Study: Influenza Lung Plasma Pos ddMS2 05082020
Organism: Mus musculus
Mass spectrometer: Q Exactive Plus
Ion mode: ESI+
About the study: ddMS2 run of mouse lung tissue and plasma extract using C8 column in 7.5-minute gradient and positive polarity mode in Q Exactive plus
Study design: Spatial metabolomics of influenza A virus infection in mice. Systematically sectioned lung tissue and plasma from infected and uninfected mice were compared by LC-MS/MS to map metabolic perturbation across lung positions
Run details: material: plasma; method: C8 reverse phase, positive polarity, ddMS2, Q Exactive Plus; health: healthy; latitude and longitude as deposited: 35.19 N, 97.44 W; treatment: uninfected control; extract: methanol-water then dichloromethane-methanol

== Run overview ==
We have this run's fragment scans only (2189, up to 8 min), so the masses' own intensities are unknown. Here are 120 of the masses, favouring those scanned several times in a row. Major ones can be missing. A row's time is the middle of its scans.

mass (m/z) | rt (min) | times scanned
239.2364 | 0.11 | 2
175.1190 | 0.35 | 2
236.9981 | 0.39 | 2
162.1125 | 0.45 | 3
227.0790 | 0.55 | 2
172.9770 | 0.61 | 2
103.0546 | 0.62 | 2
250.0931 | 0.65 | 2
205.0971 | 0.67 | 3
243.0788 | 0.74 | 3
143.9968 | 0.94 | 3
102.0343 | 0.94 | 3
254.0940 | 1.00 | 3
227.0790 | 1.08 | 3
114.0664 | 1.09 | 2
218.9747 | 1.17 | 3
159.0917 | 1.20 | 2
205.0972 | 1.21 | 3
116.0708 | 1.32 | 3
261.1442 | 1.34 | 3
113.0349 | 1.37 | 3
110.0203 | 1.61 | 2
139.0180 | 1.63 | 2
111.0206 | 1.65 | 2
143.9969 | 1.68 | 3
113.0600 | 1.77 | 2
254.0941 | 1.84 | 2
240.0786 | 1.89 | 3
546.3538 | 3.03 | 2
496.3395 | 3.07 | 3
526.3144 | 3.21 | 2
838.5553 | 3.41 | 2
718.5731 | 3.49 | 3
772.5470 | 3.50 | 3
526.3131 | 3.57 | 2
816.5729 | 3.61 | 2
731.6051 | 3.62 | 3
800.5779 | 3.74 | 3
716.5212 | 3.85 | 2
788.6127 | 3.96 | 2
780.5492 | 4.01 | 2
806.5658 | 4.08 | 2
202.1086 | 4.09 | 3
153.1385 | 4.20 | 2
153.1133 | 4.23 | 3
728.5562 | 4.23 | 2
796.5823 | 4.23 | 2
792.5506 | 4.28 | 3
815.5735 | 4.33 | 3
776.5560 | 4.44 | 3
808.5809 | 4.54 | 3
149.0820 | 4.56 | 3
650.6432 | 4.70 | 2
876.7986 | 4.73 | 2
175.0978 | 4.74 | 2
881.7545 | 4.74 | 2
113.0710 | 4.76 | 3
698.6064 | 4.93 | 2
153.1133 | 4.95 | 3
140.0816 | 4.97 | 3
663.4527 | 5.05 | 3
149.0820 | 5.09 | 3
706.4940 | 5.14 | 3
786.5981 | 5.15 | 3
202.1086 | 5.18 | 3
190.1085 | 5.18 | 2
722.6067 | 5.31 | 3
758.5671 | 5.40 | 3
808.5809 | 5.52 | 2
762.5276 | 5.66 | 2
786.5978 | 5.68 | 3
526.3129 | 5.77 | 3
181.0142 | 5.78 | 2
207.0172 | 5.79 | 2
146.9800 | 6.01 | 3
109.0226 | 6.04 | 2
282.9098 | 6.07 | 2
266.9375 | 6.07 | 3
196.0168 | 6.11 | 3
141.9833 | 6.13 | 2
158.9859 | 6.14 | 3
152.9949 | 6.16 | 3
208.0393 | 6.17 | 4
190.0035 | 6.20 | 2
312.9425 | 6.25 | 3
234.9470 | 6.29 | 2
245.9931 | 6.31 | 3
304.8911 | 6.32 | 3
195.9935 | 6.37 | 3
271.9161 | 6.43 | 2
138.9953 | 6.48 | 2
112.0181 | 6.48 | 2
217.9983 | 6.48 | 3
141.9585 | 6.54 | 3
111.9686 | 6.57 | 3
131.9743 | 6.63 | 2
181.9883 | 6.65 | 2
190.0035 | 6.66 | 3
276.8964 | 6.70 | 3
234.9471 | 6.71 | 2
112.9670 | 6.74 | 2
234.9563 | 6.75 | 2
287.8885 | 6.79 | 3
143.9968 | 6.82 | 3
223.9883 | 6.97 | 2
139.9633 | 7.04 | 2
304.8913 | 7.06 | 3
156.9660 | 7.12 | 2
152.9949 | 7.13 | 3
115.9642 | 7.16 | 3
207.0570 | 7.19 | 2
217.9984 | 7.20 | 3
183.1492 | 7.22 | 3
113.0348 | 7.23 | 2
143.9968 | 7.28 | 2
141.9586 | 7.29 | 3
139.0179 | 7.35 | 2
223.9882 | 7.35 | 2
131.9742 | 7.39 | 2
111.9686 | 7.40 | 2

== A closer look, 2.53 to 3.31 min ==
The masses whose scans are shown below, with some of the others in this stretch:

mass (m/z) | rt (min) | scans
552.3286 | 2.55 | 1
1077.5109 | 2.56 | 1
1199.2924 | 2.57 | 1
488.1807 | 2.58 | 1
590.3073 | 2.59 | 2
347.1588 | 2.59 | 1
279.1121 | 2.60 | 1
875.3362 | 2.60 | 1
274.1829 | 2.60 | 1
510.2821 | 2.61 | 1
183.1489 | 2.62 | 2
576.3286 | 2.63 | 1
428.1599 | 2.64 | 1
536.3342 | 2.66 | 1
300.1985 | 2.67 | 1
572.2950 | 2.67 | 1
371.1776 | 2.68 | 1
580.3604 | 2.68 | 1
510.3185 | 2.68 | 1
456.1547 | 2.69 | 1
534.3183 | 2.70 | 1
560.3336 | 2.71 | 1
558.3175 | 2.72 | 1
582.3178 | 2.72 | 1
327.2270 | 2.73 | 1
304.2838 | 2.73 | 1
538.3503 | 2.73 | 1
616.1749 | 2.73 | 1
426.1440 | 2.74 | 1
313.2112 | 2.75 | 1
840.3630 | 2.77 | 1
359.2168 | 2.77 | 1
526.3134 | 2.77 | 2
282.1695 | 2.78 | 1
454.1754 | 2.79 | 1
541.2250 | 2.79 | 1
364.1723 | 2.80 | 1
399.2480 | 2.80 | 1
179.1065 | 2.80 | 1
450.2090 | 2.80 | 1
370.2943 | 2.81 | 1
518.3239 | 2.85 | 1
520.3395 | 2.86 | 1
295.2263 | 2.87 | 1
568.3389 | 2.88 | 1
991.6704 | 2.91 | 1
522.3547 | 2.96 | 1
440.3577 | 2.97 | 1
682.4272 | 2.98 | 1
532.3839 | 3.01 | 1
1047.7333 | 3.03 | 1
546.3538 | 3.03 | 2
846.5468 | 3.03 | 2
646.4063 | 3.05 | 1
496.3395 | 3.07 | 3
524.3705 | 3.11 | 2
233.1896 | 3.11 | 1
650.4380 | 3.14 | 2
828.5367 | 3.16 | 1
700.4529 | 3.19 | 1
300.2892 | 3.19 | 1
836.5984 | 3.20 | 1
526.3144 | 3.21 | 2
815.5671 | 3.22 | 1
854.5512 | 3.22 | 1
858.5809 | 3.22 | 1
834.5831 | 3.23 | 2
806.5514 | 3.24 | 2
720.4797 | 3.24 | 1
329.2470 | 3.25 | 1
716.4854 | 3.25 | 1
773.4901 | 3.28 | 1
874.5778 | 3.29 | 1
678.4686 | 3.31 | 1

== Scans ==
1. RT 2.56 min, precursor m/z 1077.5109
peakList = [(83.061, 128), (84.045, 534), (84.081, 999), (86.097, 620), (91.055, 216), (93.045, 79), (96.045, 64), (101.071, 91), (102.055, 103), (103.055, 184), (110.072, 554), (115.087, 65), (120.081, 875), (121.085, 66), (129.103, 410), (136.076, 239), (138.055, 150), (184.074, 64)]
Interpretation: Small ions: 120.081 C8H10N+, 115.087 C5H11N2O+, 110.072 C5H8N3+, 103.055 C8H7+, 102.055 C4H8NO2+, 101.071 C4H9N2O+, 96.045 C5H6NO+, 93.045 C5H5N2+, 91.055 C7H7+, 86.097 C5H12N+, 84.081 C5H10N+, 84.045 C4H6NO+, 83.061 C4H7N2+. Possible markers: 120.081 (phenylalanine immonium), 110.072 (histidine immonium), 91.055 (benzyl or tropylium). Formula: undetermined. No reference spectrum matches.

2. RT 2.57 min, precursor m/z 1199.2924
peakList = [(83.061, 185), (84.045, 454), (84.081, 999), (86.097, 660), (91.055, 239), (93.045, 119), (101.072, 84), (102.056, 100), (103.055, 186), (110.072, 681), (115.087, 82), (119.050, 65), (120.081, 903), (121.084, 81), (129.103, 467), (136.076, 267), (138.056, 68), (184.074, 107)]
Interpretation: Small ions: 138.056 C7H8NO2+, 120.081 C8H10N+, 115.087 C5H11N2O+, 110.072 C5H8N3+, 103.055 C8H7+, 102.056 C4H8NO2+, 101.072 C4H9N2O+, 93.045 C5H5N2+, 91.055 C7H7+, 86.097 C5H12N+, 84.081 C5H10N+, 84.045 C4H6NO+, 83.061 C4H7N2+. Possible markers: 120.081 (phenylalanine immonium), 110.072 (histidine immonium), 91.055 (benzyl or tropylium). Formula: undetermined. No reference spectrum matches.

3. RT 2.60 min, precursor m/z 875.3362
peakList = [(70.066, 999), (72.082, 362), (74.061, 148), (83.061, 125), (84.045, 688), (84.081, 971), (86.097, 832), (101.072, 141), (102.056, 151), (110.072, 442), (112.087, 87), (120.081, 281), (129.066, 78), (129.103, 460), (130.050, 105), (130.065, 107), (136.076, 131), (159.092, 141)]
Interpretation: Small ions: 159.092 C10H11N2+, 130.065 C9H8N+, 130.050 C5H8NO3+, 129.066 C5H9N2O2+, 120.081 C8H10N+, 112.087 C5H10N3+, 110.072 C5H8N3+, 102.056 C4H8NO2+, 101.072 C4H9N2O+, 86.097 C5H12N+, 84.081 C5H10N+, 84.045 C4H6NO+, 83.061 C4H7N2+, 74.061 C3H8NO+, 72.082 C4H10N+, 70.066 C4H8N+. Possible markers: 120.081 (phenylalanine immonium), 110.072 (histidine immonium), 84.081 (lysine or pipecolate immonium). Formula: undetermined. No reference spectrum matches.

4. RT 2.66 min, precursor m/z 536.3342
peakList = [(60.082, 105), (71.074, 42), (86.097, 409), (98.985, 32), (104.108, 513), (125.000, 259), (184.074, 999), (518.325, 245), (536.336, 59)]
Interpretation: A weak lead: LPC 18:2;O, C26H50NO8P, [M+H]+. Confidence 0.95.
Fragment ions: 60.082 C3H10N+; 86.097 C5H12N+; 104.108 C5H14NO+; 125.000 C2H6O4P+; 184.074 C5H15NO4P+; 518.325 C26H49NO7P+ (loss of H2O); 536.336 precursor

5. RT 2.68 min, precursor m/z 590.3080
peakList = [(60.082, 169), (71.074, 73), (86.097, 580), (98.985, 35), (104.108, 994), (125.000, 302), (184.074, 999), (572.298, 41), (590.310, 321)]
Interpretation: Tentative composition C28H49NO10P+. Confidence 0.75.
Fragment ions: 60.082 C3H10N+; 86.097 C5H12N+; 104.108 C5H14NO+; 125.000 C2H6O4P+; 184.074 C5H15NO4P+; 572.298 C28H47NO9P+ (loss of H2O); 590.310 precursor

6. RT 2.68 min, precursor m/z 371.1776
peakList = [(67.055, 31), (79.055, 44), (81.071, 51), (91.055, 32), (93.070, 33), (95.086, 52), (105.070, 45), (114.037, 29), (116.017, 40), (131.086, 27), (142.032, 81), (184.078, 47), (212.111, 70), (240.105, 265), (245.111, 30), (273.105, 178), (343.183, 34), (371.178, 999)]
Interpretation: Small ions: 131.086 C10H11+, 105.070 C8H9+, 95.086 C7H11+, 93.070 C7H9+, 91.055 C7H7+, 81.071 C6H9+, 79.055 C6H7+, 67.055 C5H7+. Formula: undetermined. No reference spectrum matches.

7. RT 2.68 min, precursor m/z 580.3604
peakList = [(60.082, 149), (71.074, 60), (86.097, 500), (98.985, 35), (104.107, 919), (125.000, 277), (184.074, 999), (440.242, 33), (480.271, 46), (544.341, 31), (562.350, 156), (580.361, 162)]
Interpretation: Likely formula C28H54NO9P ([M+H]+, ion C28H55NO9P+). Confidence 0.90. Likely class: Glycerophospholipids.
Fragment ions: 60.082 C3H10N+; 86.097 C5H12N+; 104.107 C5H14NO+; 125.000 C2H6O4P+; 184.074 C5H15NO4P+; 562.350 C28H53NO8P+ (loss of H2O); 580.361 precursor

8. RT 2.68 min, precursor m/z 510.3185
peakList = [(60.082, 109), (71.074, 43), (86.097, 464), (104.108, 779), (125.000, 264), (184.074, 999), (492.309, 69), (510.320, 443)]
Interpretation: A weak lead: LPC 16:1;O, C24H48NO8P, [M+H]+. Confidence 0.95.
Fragment ions: 60.082 C3H10N+; 86.097 C5H12N+; 104.108 C5H14NO+; 125.000 C2H6O4P+; 184.074 C5H15NO4P+; 492.309 C24H47NO7P+ (loss of H2O); 510.320 precursor

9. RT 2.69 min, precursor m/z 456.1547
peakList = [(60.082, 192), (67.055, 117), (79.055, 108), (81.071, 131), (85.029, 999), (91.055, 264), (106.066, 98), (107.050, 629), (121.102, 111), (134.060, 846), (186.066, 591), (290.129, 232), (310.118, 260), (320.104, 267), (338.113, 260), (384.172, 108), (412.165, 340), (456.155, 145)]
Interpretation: Tentative composition C26H22N3O5+. Confidence 0.65.
Structure candidates for C26H21N3O5 [M+H]+, most likely first: coelenterazine dioxetanone, O=C1OOC1(Cc1ccc(O)cc1)Nc1ncc(-c2ccc(O)cc2)nc1Cc1ccccc1 (29%); none of these (71%)
Fragment ions: 60.082 C3H10N+; 67.055 C5H7+; 79.055 C6H7+; 81.071 C6H9+; 85.029 C4H5O2+; 91.055 C7H7+; 106.066 C7H8N+; 107.050 C7H7O+; 121.102 C9H13+; 134.060 C8H8NO+; 186.066 C10H8N3O+; 290.129 C18H16N3O+; 320.104 C18H14N3O3+; 338.113 C18H16N3O4+; 384.172 C24H22N3O2+ (loss of C2O3); 456.155 precursor

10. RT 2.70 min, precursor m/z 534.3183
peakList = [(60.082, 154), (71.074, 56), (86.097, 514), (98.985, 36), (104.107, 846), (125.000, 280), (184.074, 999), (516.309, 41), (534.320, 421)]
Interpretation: Probably PC 18:2, C26H48NO8P, as [M+H]+. Confidence 0.71.
Fragment ions: 60.082 C3H10N+; 86.097 C5H12N+; 104.107 C5H14NO+; 125.000 C2H6O4P+; 184.074 C5H15NO4P+; 516.309 C26H47NO7P+ (loss of H2O); 534.320 precursor

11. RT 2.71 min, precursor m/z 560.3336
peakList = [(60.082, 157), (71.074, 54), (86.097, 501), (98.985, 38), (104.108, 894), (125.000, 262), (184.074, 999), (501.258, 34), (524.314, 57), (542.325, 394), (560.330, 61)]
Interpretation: Likely formula C28H50NO8P ([M+H]+, ion C28H51NO8P+). Confidence 0.99. Likely class: Glycerophospholipids.
Fragment ions: 60.082 C3H10N+; 86.097 C5H12N+; 104.108 C5H14NO+; 125.000 C2H6O4P+; 184.074 C5H15NO4P+; 524.314 C28H47NO6P+ (loss of 2 H2O); 542.325 C28H49NO7P+ (loss of H2O)

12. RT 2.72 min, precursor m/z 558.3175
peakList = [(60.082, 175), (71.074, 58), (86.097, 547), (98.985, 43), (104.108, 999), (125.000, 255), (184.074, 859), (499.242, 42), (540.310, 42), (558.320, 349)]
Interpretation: Elutes with scan 4, and together they fit one molecule, C26H50NO8P, as [M+H]+ there and [M+Na]+ here. Going by this scan only: A weak lead: LPC 20:5;O, C28H48NO8P, [M+H]+. Confidence 0.67.
Fragment ions: 60.082 C3H10N+; 86.097 C5H12N+; 98.985 H4O4P+; 104.108 C5H14NO+; 125.000 C2H6O4P+; 184.074 C5H15NO4P+; 540.310 C28H47NO7P+ (loss of H2O); 558.320 precursor

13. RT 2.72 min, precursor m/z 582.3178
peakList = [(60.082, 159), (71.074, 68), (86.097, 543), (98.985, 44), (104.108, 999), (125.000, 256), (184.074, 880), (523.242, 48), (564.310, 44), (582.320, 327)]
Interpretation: Appears at about the same time as scan 11, and together they fit one molecule, C28H50NO8P, as [M+H]+ there and [M+Na]+ here. A weak lead: PC 20:3, C28H50NO8P, [M+Na]+. This ion alone may not settle the call. Confidence 0.62.
Fragment ions: 60.082 C3H10N+; 86.097 C5H12N+; 104.108 C5H14NO+; 564.310 C28H48NNaO7P+ (loss of H2O); 582.320 precursor

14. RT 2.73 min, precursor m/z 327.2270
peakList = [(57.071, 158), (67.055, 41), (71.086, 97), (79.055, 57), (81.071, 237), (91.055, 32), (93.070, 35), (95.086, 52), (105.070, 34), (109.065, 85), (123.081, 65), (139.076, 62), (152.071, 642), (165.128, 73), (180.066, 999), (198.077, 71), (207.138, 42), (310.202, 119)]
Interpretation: Likely formula C17H27NO4 ([M+NH4]+, ion C17H31N2O4+). Confidence 0.82.
Fragment ions: 57.071 C4H9+; 67.055 C5H7+; 71.086 C5H11+; 79.055 C6H7+; 81.071 C6H9+; 95.086 C7H11+; 109.065 C7H9O+; 123.081 C8H11O+; 139.076 C8H11O2+; 152.071 C8H10NO2+; 165.128 C11H17O+; 198.077 C9H12NO4+; 310.202 C17H28NO4+ (loss of NH3)

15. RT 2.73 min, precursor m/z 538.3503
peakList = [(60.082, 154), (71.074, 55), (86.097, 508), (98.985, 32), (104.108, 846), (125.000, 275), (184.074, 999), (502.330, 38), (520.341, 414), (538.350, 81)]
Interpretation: [M+H]+ of LPC 18:1;O, C26H52NO8P. Confidence 0.90.
Fragment ions: 60.082 C3H10N+; 86.097 C5H12N+; 104.108 C5H14NO+; 125.000 C2H6O4P+; 184.074 C5H15NO4P+; 520.341 C26H51NO7P+ (loss of H2O); 538.350 precursor

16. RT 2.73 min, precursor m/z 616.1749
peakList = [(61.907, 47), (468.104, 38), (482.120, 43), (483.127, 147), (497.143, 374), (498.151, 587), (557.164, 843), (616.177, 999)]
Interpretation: Formula candidates: C40H26NO6+, score 0.12. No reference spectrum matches.

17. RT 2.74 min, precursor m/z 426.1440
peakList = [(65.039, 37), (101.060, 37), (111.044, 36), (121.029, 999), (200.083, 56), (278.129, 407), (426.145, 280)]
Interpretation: Likely formula C25H19N3O4 ([M+H]+, ion C25H20N3O4+). Confidence 0.75.
Structure candidates for C25H19N3O4 [M+H]+, most likely first: O=C(Nc1ncc(-c2ccc(O)cc2)nc1Cc1ccccc1)C(=O)c1ccc(O)cc1 (in silico) (20%); none of these (80%)
Fragment ions: 121.029 C7H5O2+; 200.083 C11H10N3O+; 278.129 C17H16N3O+; 426.145 precursor

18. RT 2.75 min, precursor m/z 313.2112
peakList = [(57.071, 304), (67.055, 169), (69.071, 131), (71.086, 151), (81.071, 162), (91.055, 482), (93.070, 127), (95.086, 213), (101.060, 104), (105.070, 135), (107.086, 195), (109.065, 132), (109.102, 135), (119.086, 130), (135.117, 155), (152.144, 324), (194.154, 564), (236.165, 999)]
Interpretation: Formula candidates: C16H29N2O4+, score 0.60. Top candidate: [M+H]+ of C16H28N2O4. If C16H29N2O4+: fragments: 236.165 C14H22NO2+, 194.154 C12H20NO+, 152.144 C10H18N+, 135.117 C10H15+, 119.086 C9H11+, 109.102 C8H13+, 109.065 C7H9O+, 107.086 C8H11+, 105.070 C8H9+, 101.060 C5H9O2+, 95.086 C7H11+, 93.070 C7H9+, 91.055 C7H7+, 81.071 C6H9+, 71.086 C5H11+, 69.071 C5H9+, 67.055 C5H7+, 57.071 C4H9+. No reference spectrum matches.

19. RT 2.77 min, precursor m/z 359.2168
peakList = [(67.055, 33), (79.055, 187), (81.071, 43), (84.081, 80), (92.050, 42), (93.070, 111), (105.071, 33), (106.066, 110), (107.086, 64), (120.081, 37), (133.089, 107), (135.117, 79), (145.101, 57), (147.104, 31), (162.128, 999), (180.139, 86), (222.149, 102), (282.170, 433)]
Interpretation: Likely formula C17H27NO6 ([M+NH4]+, ion C17H31N2O6+). Confidence 0.75.
Fragment ions: 79.055 C6H7+; 81.071 C6H9+; 84.081 C5H10N+; 92.050 C6H6N+; 93.070 C7H9+; 106.066 C7H8N+; 107.086 C8H11+; 133.089 C9H11N+•; 135.117 C10H15+; 145.101 C11H13+; 162.128 C11H16N+; 180.139 C11H18NO+; 222.149 C13H20NO2+; 282.170 C15H24NO4+ (loss of C2H7NO2)

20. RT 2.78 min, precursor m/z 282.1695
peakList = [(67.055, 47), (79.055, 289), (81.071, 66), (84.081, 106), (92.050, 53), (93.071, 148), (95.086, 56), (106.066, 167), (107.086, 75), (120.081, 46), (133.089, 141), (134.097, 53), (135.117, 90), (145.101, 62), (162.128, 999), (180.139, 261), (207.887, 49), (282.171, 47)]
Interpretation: Likely formula C15H23NO4 ([M+H]+, ion C15H24NO4+). Confidence 0.84.
Fragment ions: 67.055 C5H7+; 79.055 C6H7+; 81.071 C6H9+; 84.081 C5H10N+; 92.050 C6H6N+; 93.071 C7H9+; 95.086 C7H11+; 106.066 C7H8N+; 107.086 C8H11+; 120.081 C8H10N+; 133.089 C9H11N+•; 134.097 C9H12N+; 135.117 C10H15+; 145.101 C11H13+; 162.128 C11H16N+; 180.139 C11H18NO+; 282.171 precursor

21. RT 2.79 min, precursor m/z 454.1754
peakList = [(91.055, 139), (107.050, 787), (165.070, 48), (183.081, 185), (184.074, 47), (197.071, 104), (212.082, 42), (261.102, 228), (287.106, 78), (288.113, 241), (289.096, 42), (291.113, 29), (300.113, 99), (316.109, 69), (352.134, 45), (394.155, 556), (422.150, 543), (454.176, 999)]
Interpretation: Likely formula C27H23N3O4 ([M+H]+, ion C27H24N3O4+). Confidence 0.82.
Structure candidates for C27H23N3O4 [M+H]+, most likely first: COC1(Cc2ccc(O)cc2)N=C2C(Cc3ccccc3)=NC(c3ccc(O)cc3)=CN2C1=O (in silico) (20%); none of these (80%)
Fragment ions: 91.055 C7H7+; 107.050 C7H7O+; 165.070 C13H9+; 183.081 C13H11O+; 197.071 C12H9N2O+; 212.082 C12H10N3O+; 288.113 C18H14N3O+; 300.113 C19H14N3O+; 316.109 C19H14N3O2+; 352.134 C24H18NO2+; 394.155 C25H20N3O2+ (loss of C2H4O2); 422.150 C26H20N3O3+ (loss of CH4O); 454.176 precursor

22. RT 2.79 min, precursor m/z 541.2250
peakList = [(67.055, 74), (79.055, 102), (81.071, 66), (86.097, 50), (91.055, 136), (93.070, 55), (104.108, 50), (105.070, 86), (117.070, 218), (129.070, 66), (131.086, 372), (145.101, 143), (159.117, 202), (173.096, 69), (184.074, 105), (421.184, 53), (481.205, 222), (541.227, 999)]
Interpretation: Losses from the precursor: C2H4O2 to 481.205. Small ions: 159.117 C12H15+, 145.101 C11H13+, 131.086 C10H11+, 129.070 C10H9+, 117.070 C9H9+, 105.070 C8H9+, 104.108 C5H14NO+, 93.070 C7H9+, 91.055 C7H7+, 86.097 C5H12N+, 81.071 C6H9+, 79.055 C6H7+, 67.055 C5H7+. Possible markers: 91.055 (benzyl or tropylium). Formula candidates: C21H37N2O14+, score 0.23. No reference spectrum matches.

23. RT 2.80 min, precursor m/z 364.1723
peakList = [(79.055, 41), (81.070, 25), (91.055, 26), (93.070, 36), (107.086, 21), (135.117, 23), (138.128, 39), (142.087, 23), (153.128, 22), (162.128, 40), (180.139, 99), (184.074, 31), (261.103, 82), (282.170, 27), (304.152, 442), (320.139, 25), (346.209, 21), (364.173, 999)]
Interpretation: Appears at about the same time as scan 19, and the two masses fit one molecule, C17H27NO6, as [M+NH4]+ there and [M+Na]+ here. So this ion is probably C17H27NNaO6+.
Fragment ions: 79.055 C6H7+; 81.070 C6H9+; 91.055 C7H7+; 93.070 C7H9+; 107.086 C8H11+; 135.117 C10H15+; 138.128 C9H16N+; 142.087 C7H12NO2+; 153.128 C10H17O+; 162.128 C11H16N+; 180.139 C11H18NO+; 282.170 C15H24NO4+ (loss of C2H3NaO2); 304.152 C15H23NNaO4+ (loss of C2H4O2); 364.173 precursor

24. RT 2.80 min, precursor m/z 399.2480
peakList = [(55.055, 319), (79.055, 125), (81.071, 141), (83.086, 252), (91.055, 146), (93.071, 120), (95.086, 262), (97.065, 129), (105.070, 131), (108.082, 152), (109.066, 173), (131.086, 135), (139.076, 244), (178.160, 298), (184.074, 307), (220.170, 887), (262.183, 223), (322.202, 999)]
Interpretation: Formula candidates: C20H35N2O6+, score 0.67. Top candidate: [M+H]+ of C20H34N2O6. If C20H35N2O6+: assigned product ions: 322.202 C18H28NO4+, 262.183 C16H24NO2+, 220.170 C14H22NO+, 178.160 C12H20N+, 139.076 C8H11O2+, 131.086 C10H11+, 109.066 C7H9O+, 108.082 C7H10N+, 105.070 C8H9+, 97.065 C6H9O+, 95.086 C7H11+, 93.071 C7H9+, 91.055 C7H7+, 83.086 C6H11+, 81.071 C6H9+, 79.055 C6H7+, 55.055 C4H7+. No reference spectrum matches.

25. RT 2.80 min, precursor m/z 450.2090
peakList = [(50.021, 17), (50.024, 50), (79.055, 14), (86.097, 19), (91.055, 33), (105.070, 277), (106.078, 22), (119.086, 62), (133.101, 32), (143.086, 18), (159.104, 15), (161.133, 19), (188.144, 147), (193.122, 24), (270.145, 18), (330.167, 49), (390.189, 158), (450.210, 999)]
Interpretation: Losses from the precursor: C2H4O2 to 390.189. Formula candidates: C27H32NO3S+, score 0.58. Top candidate: [M+H]+ of C27H31NO3S. If C27H32NO3S+: fragment formulas: 390.189 C25H28NOS+, 193.122 C12H17O2+, 188.144 C13H18N+, 161.133 C12H17+, 143.086 C11H11+, 133.101 C10H13+, 119.086 C9H11+, 105.070 C8H9+, 91.055 C7H7+, 86.097 C5H12N+, 79.055 C6H7+. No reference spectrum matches.

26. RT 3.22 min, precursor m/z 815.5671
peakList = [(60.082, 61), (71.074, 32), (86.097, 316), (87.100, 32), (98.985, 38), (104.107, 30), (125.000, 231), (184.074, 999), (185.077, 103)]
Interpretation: Small ions: 86.097 C5H12N+, 60.082 C3H10N+. Formula: undetermined. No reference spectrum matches.

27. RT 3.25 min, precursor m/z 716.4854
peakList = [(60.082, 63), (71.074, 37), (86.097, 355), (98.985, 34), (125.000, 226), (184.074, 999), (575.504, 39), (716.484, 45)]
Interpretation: Formula candidates: C38H71NO9P+, score 0.78. Top candidate: [M+H]+ of C38H70NO9P. If C38H71NO9P+: assigned product ions: 184.074 C5H15NO4P+, 125.000 C2H6O4P+, 86.097 C5H12N+, 60.082 C3H10N+. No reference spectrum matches.

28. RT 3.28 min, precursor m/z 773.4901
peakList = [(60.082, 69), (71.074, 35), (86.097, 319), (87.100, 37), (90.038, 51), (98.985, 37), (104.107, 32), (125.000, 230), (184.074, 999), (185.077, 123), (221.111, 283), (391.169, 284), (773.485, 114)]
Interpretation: Small ions: 86.097 C5H12N+, 60.082 C3H10N+. Formula: undetermined. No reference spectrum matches.

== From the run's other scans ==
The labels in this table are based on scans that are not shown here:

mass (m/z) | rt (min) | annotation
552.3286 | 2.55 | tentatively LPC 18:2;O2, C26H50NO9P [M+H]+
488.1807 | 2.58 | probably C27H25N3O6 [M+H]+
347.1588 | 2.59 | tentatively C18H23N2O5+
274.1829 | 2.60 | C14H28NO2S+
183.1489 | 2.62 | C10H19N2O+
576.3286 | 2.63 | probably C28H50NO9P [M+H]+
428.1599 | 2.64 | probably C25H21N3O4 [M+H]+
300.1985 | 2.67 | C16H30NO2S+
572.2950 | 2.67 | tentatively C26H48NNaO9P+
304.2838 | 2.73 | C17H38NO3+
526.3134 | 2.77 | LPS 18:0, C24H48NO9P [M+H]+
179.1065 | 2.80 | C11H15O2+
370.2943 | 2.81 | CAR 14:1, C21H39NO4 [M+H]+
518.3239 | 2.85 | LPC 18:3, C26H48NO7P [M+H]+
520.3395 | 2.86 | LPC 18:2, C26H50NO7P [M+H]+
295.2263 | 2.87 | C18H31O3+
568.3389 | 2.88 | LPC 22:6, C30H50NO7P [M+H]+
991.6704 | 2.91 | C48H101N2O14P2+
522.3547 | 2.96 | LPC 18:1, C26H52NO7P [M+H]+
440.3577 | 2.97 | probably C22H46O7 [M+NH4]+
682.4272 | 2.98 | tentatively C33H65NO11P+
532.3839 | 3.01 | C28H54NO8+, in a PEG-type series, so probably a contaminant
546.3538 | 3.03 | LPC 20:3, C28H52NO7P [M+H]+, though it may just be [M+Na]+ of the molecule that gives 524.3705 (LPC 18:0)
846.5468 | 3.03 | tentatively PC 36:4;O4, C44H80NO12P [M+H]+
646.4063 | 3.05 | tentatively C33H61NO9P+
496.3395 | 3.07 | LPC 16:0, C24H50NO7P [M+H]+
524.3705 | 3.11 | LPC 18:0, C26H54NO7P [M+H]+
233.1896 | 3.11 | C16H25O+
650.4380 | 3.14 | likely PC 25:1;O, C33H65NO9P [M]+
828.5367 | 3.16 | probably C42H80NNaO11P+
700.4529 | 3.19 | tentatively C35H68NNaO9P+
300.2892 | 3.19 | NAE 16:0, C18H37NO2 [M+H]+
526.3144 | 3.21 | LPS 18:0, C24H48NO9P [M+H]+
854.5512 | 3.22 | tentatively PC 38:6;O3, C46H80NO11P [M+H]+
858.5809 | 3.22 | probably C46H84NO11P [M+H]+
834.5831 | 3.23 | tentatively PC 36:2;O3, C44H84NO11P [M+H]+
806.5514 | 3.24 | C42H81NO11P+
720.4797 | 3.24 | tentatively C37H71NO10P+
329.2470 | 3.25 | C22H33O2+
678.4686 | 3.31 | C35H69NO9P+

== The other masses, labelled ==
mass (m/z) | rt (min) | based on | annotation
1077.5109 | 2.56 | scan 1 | unassigned
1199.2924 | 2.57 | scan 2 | unassigned
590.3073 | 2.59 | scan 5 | tentatively C28H49NO10P+
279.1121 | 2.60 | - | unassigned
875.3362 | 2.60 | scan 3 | unassigned
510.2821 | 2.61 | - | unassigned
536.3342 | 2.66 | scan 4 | tentatively LPC 18:2;O, C26H50NO8P [M+H]+
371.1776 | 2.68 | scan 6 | unassigned
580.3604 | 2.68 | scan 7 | probably C28H54NO9P [M+H]+
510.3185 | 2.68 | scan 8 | tentatively LPC 16:1;O, C24H48NO8P [M+H]+
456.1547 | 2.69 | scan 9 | tentatively C26H22N3O5+
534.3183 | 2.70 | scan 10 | likely PC 18:2, C26H48NO8P [M+H]+
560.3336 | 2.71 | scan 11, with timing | probably C28H50NO8P [M+H]+, though it may just be [M+Na]+ of the molecule that gives 538.3503 (LPC 18:1;O)
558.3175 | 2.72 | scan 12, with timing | tentatively LPC 20:5;O, C28H48NO8P [M+H]+, though it may just be [M+Na]+ of the molecule that gives 536.3342 (tentatively LPC 18:2;O)
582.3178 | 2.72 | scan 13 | tentatively PC 20:3, C28H50NO8P [M+Na]+
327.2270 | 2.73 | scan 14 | probably C17H27NO4 [M+NH4]+
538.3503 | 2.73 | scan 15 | LPC 18:1;O, C26H52NO8P [M+H]+
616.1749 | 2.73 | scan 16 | unassigned
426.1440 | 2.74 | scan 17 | probably C25H19N3O4 [M+H]+
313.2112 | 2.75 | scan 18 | unassigned
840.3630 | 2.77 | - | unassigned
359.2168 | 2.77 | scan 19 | probably C17H27NO6 [M+NH4]+
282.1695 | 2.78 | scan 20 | probably C15H23NO4 [M+H]+
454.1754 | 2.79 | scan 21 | probably C27H23N3O4 [M+H]+
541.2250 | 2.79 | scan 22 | unassigned
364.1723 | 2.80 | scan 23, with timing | probably [M+Na]+ of the molecule that gives 359.2168 (C17H27NO6)
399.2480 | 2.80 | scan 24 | unassigned
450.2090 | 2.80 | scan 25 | unassigned
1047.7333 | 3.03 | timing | probably [2M+H]+ of the molecule that gives 524.3705 (LPC 18:0)
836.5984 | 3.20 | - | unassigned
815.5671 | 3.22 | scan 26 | unassigned
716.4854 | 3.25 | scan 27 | unassigned
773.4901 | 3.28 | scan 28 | unassigned
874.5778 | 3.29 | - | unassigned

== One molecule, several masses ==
- At 2.77 min, 2 masses probably come from one molecule, C17H27NO6: 359.2168 [M+NH4]+ and 364.1723 [M+Na]+.
- At 3.11 min, 2 masses probably come from one molecule, LPC 18:0 (C26H54NO7P): 524.3705 [M+H]+ and 1047.7333 [2M+H]+.